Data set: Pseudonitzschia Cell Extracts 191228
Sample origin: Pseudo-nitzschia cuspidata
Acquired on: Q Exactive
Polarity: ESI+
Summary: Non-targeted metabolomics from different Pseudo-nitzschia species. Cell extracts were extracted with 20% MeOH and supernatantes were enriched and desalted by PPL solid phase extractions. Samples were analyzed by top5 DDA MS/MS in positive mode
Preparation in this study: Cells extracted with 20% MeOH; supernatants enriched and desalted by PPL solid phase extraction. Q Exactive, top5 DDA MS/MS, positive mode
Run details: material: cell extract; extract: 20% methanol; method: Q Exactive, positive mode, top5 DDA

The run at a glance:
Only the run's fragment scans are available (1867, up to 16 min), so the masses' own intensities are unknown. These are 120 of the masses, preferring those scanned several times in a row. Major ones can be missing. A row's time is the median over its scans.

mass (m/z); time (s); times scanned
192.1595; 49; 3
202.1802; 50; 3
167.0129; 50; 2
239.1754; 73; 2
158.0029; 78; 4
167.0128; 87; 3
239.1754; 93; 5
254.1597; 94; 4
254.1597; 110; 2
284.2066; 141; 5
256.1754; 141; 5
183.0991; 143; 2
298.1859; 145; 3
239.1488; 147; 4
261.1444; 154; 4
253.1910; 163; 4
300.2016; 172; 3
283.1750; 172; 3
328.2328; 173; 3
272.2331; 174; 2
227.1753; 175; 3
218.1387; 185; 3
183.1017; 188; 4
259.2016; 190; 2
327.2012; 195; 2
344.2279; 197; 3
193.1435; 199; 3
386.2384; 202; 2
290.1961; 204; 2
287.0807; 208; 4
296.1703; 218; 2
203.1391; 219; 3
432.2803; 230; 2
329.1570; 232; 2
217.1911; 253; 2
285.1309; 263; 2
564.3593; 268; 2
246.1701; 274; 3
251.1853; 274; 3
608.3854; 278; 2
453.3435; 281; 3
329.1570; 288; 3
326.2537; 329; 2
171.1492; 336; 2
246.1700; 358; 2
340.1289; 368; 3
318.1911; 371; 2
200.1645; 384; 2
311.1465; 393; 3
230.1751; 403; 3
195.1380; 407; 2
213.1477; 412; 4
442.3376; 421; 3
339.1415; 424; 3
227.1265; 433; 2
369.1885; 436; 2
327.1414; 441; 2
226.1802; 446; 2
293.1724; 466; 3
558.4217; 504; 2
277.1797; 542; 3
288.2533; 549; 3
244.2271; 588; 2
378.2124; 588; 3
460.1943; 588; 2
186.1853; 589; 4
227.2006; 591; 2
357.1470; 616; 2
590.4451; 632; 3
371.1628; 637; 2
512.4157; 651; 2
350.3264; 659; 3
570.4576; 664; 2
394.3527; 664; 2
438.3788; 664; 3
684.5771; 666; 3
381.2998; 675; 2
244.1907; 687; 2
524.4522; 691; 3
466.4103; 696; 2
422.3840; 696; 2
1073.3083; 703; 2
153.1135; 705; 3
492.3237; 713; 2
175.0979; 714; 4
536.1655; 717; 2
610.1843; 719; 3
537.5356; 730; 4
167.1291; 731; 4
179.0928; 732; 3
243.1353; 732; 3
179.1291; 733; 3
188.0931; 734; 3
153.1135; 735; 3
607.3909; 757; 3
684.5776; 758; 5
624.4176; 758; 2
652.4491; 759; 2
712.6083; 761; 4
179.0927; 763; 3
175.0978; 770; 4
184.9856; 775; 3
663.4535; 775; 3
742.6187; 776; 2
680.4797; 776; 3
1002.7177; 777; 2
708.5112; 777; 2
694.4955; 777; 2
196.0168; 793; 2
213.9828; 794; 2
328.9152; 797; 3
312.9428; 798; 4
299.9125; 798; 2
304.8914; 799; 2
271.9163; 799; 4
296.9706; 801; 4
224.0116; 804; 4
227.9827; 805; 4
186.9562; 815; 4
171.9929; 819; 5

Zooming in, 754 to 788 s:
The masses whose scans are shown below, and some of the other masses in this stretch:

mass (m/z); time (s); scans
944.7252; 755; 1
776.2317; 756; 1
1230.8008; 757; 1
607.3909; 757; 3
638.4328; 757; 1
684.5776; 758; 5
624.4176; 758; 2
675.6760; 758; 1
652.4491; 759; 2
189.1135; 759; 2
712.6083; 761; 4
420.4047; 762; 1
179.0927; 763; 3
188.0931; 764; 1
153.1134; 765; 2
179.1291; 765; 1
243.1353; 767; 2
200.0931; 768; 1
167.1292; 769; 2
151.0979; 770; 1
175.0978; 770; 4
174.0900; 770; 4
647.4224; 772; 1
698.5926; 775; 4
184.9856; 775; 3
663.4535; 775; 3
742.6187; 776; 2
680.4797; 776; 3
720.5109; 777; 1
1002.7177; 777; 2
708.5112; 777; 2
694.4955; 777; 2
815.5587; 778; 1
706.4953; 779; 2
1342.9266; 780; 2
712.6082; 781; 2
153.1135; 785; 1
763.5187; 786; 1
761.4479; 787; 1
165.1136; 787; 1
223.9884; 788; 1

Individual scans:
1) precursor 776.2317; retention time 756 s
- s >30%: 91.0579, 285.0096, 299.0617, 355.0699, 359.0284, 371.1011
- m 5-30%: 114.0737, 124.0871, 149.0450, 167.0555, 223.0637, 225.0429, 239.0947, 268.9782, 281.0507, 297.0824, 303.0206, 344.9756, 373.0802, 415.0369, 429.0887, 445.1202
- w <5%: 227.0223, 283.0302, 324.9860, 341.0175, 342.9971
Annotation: Likely siloxane background ion. (p = 0.95)

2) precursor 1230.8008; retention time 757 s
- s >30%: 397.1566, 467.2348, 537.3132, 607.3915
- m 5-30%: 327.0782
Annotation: Tentative composition C76H114NO8P2+. Another ion of the same compound would help confirm this. Some main peaks are unassigned, so the spectrum may be mixed.

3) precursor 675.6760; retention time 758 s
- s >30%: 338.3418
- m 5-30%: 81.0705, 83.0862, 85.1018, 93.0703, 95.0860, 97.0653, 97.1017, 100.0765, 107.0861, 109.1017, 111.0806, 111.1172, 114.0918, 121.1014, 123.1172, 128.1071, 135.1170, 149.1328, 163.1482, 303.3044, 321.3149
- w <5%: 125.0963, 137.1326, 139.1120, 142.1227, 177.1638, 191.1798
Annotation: Ion formula C44H87N2O2+; adduct and structure open. (p = 0.99). Likely class: Fatty Acyls.
Peaks: 81.0705 C6H9+; 83.0862 C6H11+; 85.1018 C6H13+; 93.0703 C7H9+; 95.0860 C7H11+; 97.0653 C6H9O+; 97.1017 C7H13+; 100.0765 C5H10NO+; 107.0861 C8H11+; 109.1017 C8H13+; 111.0806 C7H11O+; 111.1172 C8H15+; 114.0918 C6H12NO+; 121.1014 C9H13+; 123.1172 C9H15+; 128.1071 C7H14NO+; 135.1170 C10H15+; 142.1227 C8H16NO+; 149.1328 C11H17+; 163.1482 C12H19+; 338.3418 C22H44NO+

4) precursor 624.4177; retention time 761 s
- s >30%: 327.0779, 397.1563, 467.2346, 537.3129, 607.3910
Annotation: Likely formula C38H55O4P ([M+NH4]+, ion C38H59NO4P+). (p = 0.78).
Candidates for C38H55O4P [M+NH4]+, with the chance of each: CCC(C)(C)c1ccc(OP(=O)(Oc2ccccc2)Oc2ccc(C(C)(C)CC)cc2C(C)(C)CC)c(C(C)(C)CC)c1 (in silico) (12%); CCC(C)(C)c1ccc(OP(=O)(Oc2ccc(C(C)(C)CC)cc2)Oc2ccc(C(C)(C)CC)cc2C(C)(C)CC)cc1 (in silico) (3%); other (85%)
Peaks: 397.1563 C23H26O4P+; 467.2346 C28H36O4P+; 537.3129 C33H46O4P+ loss of C5H13N; 607.3910 C38H56O4P+ loss of NH3

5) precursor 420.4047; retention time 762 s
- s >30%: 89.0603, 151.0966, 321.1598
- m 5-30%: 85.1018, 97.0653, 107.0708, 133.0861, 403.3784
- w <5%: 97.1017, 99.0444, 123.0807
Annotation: [M+NH4]+ of C24H50O4; a weak lead is 2-[2-(2-octadecoxyethoxy)ethoxy]ethanol, CCCCCCCCCCCCCCCCCCOCCOCCOCCO or something close to it. (p = 0.63). Likely class: Organooxygen compounds.
Peaks: 85.1018 C6H13+; 97.0653 C6H9O+; 107.0708 C4H11O3+; 151.0966 C6H15O4+; 403.3784 C24H51O4+ loss of NH3

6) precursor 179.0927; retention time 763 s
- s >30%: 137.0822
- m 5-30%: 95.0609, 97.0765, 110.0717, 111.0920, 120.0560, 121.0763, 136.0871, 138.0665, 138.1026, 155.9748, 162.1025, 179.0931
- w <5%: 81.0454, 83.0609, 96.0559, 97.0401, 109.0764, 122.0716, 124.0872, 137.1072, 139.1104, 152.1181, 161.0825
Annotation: Likely formula C8H10N4O ([M+H]+, ion C8H11N4O+). (p = 0.81).
Peaks: 95.0609 C5H7N2+ loss of C3H4N2O; 96.0559 C4H6N3+ loss of C4H5NO; 97.0765 C5H9N2+ loss of C3H2N2O; 109.0764 C6H9N2+ loss of C2H2N2O; 110.0717 C5H8N3+ loss of C3H3NO; 111.0920 C6H11N2+ loss of C2N2O; 120.0560 C6H6N3+ loss of C2H5NO; 121.0763 C7H9N2+ loss of CH2N2O; 122.0716 C6H8N3+ loss of C2H3NO; 124.0872 C6H10N3+ loss of C2HNO; 136.0871 C7H10N3+ loss of HNCO; 137.0822 C6H9N4+ loss of C2H2O; 138.0665 C6H8N3O+ loss of C2H3N; 161.0825 C8H9N4+ loss of H2O; 179.0931 C8H11N4O+ precursor

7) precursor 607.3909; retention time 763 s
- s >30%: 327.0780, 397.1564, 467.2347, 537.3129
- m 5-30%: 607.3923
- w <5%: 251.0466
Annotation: Elutes with scan 4, and together they fit one molecule, C38H55O4P, as [M+NH4]+ there and [M+H]+ here. That would make the ion C38H56O4P+.
Candidates for C38H55O4P [M+H]+, with the chance of each: CCC(C)(C)c1ccc(OP(=O)(Oc2ccccc2)Oc2ccc(C(C)(C)CC)cc2C(C)(C)CC)c(C(C)(C)CC)c1 (in silico) (11%); CCC(C)(C)c1ccc(OP(=O)(Oc2ccc(C(C)(C)CC)cc2)Oc2ccc(C(C)(C)CC)cc2C(C)(C)CC)cc1 (in silico) (5%); other (84%)
Peaks: 251.0466 C12H12O4P+; 327.0780 C18H16O4P+; 397.1564 C23H26O4P+; 467.2347 C28H36O4P+; 537.3129 C33H46O4P+ loss of C5H10; 607.3923 C38H56O4P+ precursor

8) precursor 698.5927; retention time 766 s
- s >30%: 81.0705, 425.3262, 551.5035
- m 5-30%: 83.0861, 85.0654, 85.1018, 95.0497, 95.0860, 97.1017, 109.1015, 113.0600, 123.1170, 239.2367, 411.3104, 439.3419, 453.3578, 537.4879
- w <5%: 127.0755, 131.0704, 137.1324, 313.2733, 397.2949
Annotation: Likely formula C41H76O7 ([M+NH4]+, ion C41H80NO7+). (p = 0.93). Likely class: Glycerolipids.
Peaks: 81.0705 C6H9+; 83.0861 C6H11+; 85.0654 C5H9O+; 85.1018 C6H13+; 95.0497 C6H7O+; 95.0860 C7H11+; 97.1017 C7H13+; 109.1015 C8H13+; 113.0600 C6H9O2+; 123.1170 C9H15+; 239.2367 C16H31O+; 397.2949 C23H41O5+; 411.3104 C24H43O5+; 425.3262 C25H45O5+; 439.3419 C26H47O5+; 453.3578 C27H49O5+; 537.4879 C34H65O4+; 551.5035 C35H67O4+

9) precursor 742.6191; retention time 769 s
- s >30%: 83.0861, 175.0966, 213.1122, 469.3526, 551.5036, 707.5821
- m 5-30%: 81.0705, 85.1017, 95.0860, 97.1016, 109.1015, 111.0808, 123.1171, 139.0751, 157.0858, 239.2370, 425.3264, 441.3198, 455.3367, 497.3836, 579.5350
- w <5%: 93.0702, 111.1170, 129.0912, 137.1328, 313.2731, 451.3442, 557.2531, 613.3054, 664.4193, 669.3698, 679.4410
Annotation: Likely formula C43H80O8 ([M+NH4]+, ion C43H84NO8+). (p = 0.99). Likely class: Glycerolipids.
Peaks: 81.0705 C6H9+; 83.0861 C6H11+; 85.1017 C6H13+; 95.0860 C7H11+; 97.1016 C7H13+; 109.1015 C8H13+; 111.0808 C7H11O+; 123.1171 C9H15+; 129.0912 C7H13O2+; 139.0751 C8H11O2+; 157.0858 C8H13O3+; 175.0966 C8H15O4+; 213.1122 C11H17O4+; 239.2370 C16H31O+; 425.3264 C25H45O5+; 455.3367 C26H47O6+; 469.3526 C27H49O6+; 497.3836 C29H53O6+; 551.5036 C35H67O4+; 579.5350 C37H71O4+; 707.5821 C43H79O7+ loss of H2O + NH3

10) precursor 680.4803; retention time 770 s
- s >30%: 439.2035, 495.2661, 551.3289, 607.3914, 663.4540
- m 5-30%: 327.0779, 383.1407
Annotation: [M+NH4]+ of C42H63O4P; best candidate, uncertain: Tris(2,4-di-tert-butylphenyl)phosphate, CC(C)(C)c1ccc(OP(=O)(Oc2ccc(C(C)(C)C)cc2C(C)(C)C)Oc2ccc(C(C)(C)C)cc2C(C)(C)C)c(C(C)(C)C)c1. (p = 0.62). Likely class: Organic phosphoric acids and derivatives.
Candidates for C42H63O4P [M+NH4]+, with the chance of each: Tris(2,4-di-tert-butylphenyl)phosphate, CC(C)(C)c1ccc(OP(=O)(Oc2ccc(C(C)(C)C)cc2C(C)(C)C)Oc2ccc(C(C)(C)C)cc2C(C)(C)C)c(C(C)(C)C)c1 (62%); other (38%)
Peaks: 383.1407 C22H24O4P+; 439.2035 C26H32O4P+; 495.2661 C30H40O4P+; 551.3289 C34H48O4P+; 607.3914 C38H56O4P+ loss of C4H11N; 663.4540 C42H64O4P+ loss of NH3

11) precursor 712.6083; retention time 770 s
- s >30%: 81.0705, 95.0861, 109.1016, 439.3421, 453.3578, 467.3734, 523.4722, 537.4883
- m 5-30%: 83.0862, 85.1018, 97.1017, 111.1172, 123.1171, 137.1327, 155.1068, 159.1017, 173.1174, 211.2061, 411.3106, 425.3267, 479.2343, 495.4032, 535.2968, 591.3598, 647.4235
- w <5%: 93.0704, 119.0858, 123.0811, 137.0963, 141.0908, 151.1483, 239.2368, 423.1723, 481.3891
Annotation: Tentative composition C42H82NO7+.
Peaks: 81.0705 C6H9+; 83.0862 C6H11+; 85.1018 C6H13+; 95.0861 C7H11+; 97.1017 C7H13+; 109.1016 C8H13+; 111.1172 C8H15+; 123.1171 C9H15+; 137.1327 C10H17+; 141.0908 C8H13O2+; 155.1068 C9H15O2+; 159.1017 C8H15O3+; 173.1174 C9H17O3+; 211.2061 C14H27O+; 239.2368 C16H31O+; 411.3106 C24H43O5+; 425.3267 C25H45O5+; 439.3421 C26H47O5+; 453.3578 C27H49O5+; 467.3734 C28H51O5+; 523.4722 C33H63O4+; 537.4883 C34H65O4+

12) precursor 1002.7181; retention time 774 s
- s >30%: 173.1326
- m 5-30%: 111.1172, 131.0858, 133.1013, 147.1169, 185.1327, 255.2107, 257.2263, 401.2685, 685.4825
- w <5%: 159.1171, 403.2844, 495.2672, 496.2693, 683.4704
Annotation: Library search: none. No confident formula. Small ions: 173.1326 C13H17+, 147.1169 C11H15+, 133.1013 C10H13+, 131.0858 C10H11+, 111.1172 C8H15+.

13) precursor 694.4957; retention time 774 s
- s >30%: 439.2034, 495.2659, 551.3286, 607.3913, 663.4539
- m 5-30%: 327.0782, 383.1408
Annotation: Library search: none. Candidate ion formulas, none certain: C43H69NO4P+, score 0.17. Neutral losses: CH5N to 663.4539.

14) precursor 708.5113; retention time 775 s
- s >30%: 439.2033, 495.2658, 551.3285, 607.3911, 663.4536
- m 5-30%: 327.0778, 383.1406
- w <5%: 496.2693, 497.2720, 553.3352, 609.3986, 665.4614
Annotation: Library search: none. Candidate ion formulas, none certain: C44H71NO4P+, score 0.26.

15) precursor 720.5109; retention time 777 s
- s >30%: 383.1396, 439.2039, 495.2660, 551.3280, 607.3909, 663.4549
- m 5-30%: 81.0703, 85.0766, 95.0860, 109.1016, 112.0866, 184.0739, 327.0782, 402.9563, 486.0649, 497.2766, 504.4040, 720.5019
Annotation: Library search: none. No confident formula. Small ions: 109.1016 C8H13+, 95.0860 C7H11+, 85.0766 C4H9N2+, 81.0703 C6H9+.

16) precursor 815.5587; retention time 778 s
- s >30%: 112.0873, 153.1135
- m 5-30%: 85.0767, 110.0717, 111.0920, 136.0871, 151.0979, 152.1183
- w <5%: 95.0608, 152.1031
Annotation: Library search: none. No confident formula. Small ions: 153.1135 C7H13N4+, 152.1183 C8H14N3+, 151.0979 C7H11N4+, 136.0871 C7H10N3+, 112.0873 C5H10N3+, 111.0920 C6H11N2+, 110.0717 C5H8N3+, 85.0767 C4H9N2+.

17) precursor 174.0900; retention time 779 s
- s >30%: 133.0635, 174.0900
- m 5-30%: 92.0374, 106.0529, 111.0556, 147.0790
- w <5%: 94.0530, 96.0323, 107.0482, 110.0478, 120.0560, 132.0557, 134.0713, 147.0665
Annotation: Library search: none. No confident formula. Neutral losses: HCN to 147.0790. Small ions: 147.0665 C7H7N4+, 134.0713 C7H8N3+, 132.0557 C7H6N3+.

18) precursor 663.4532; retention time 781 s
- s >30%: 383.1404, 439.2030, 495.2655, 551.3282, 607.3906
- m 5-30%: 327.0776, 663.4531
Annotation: Appears at about the same time as scan 10, and together they fit one molecule, C42H63O4P, as [M+NH4]+ there and [M+H]+ here. That would make the ion C42H64O4P+.

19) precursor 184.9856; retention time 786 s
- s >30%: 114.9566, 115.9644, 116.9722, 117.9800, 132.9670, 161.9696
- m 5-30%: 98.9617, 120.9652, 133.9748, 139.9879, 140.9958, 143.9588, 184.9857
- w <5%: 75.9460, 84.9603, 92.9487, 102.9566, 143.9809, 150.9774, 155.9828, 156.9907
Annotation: Likely inorganic or metal-containing ion. (p = 0.80)

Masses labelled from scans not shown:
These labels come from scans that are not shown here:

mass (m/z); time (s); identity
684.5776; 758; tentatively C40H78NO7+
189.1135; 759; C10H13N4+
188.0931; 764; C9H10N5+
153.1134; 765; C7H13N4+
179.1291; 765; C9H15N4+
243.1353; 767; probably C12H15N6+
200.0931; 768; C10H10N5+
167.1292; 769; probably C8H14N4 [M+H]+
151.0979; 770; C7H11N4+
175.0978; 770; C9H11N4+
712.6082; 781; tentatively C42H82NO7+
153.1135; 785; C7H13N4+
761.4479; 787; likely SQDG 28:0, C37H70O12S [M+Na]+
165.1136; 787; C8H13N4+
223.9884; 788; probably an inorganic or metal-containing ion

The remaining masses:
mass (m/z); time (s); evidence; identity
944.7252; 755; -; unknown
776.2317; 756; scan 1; probably a siloxane background ion
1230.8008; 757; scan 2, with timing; probably [2M+NH4]+ of the molecule that gives 607.3909 (C38H55O4P)
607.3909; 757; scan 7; probably C38H55O4P [M+H]+
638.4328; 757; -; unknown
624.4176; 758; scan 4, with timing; probably [M+NH4]+ of the molecule that gives 607.3909 (C38H55O4P)
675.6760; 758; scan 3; C44H87N2O2+
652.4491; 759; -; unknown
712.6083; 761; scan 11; tentatively C42H82NO7+
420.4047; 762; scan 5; tentatively 2-[2-(2-octadecoxyethoxy)ethoxy]ethanol or an isomer, C24H50O4 [M+NH4]+, usually a lab contaminant
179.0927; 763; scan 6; probably C8H10N4O [M+H]+
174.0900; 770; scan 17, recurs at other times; unknown (perhaps background, or a peak's tail)
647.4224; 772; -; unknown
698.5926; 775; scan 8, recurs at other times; probably C41H76O7 [M+NH4]+ (perhaps background, or a peak's tail)
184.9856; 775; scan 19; probably an inorganic or metal-containing ion
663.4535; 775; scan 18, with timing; probably [M+H]+ of the molecule that gives 680.4797 (tentatively Tris(2,4-di-tert-butylphenyl)phosphate), usually a lab contaminant
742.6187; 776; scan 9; probably C43H80O8 [M+NH4]+
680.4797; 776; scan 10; tentatively Tris(2,4-di-tert-butylphenyl)phosphate, C42H63O4P [M+NH4]+, usually a lab contaminant
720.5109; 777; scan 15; unknown
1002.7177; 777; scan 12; unknown
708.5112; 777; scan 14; unknown
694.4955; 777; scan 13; unknown
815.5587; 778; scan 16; unknown
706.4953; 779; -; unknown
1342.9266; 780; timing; probably [2M+NH4]+ of the molecule that gives 680.4797 (tentatively Tris(2,4-di-tert-butylphenyl)phosphate), usually a lab contaminant
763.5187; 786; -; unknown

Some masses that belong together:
- At 757 s, 3 masses probably come from one molecule, C38H55O4P: 607.3909 [M+H]+, 624.4176 [M+NH4]+ and 1230.8008 [2M+NH4]+.
- At 776 s, 3 masses probably come from one molecule, tentatively Tris(2,4-di-tert-butylphenyl)phosphate (C42H63O4P), usually a lab contaminant: 680.4797 [M+NH4]+, 663.4535 [M+H]+ and 1342.9266 [2M+NH4]+.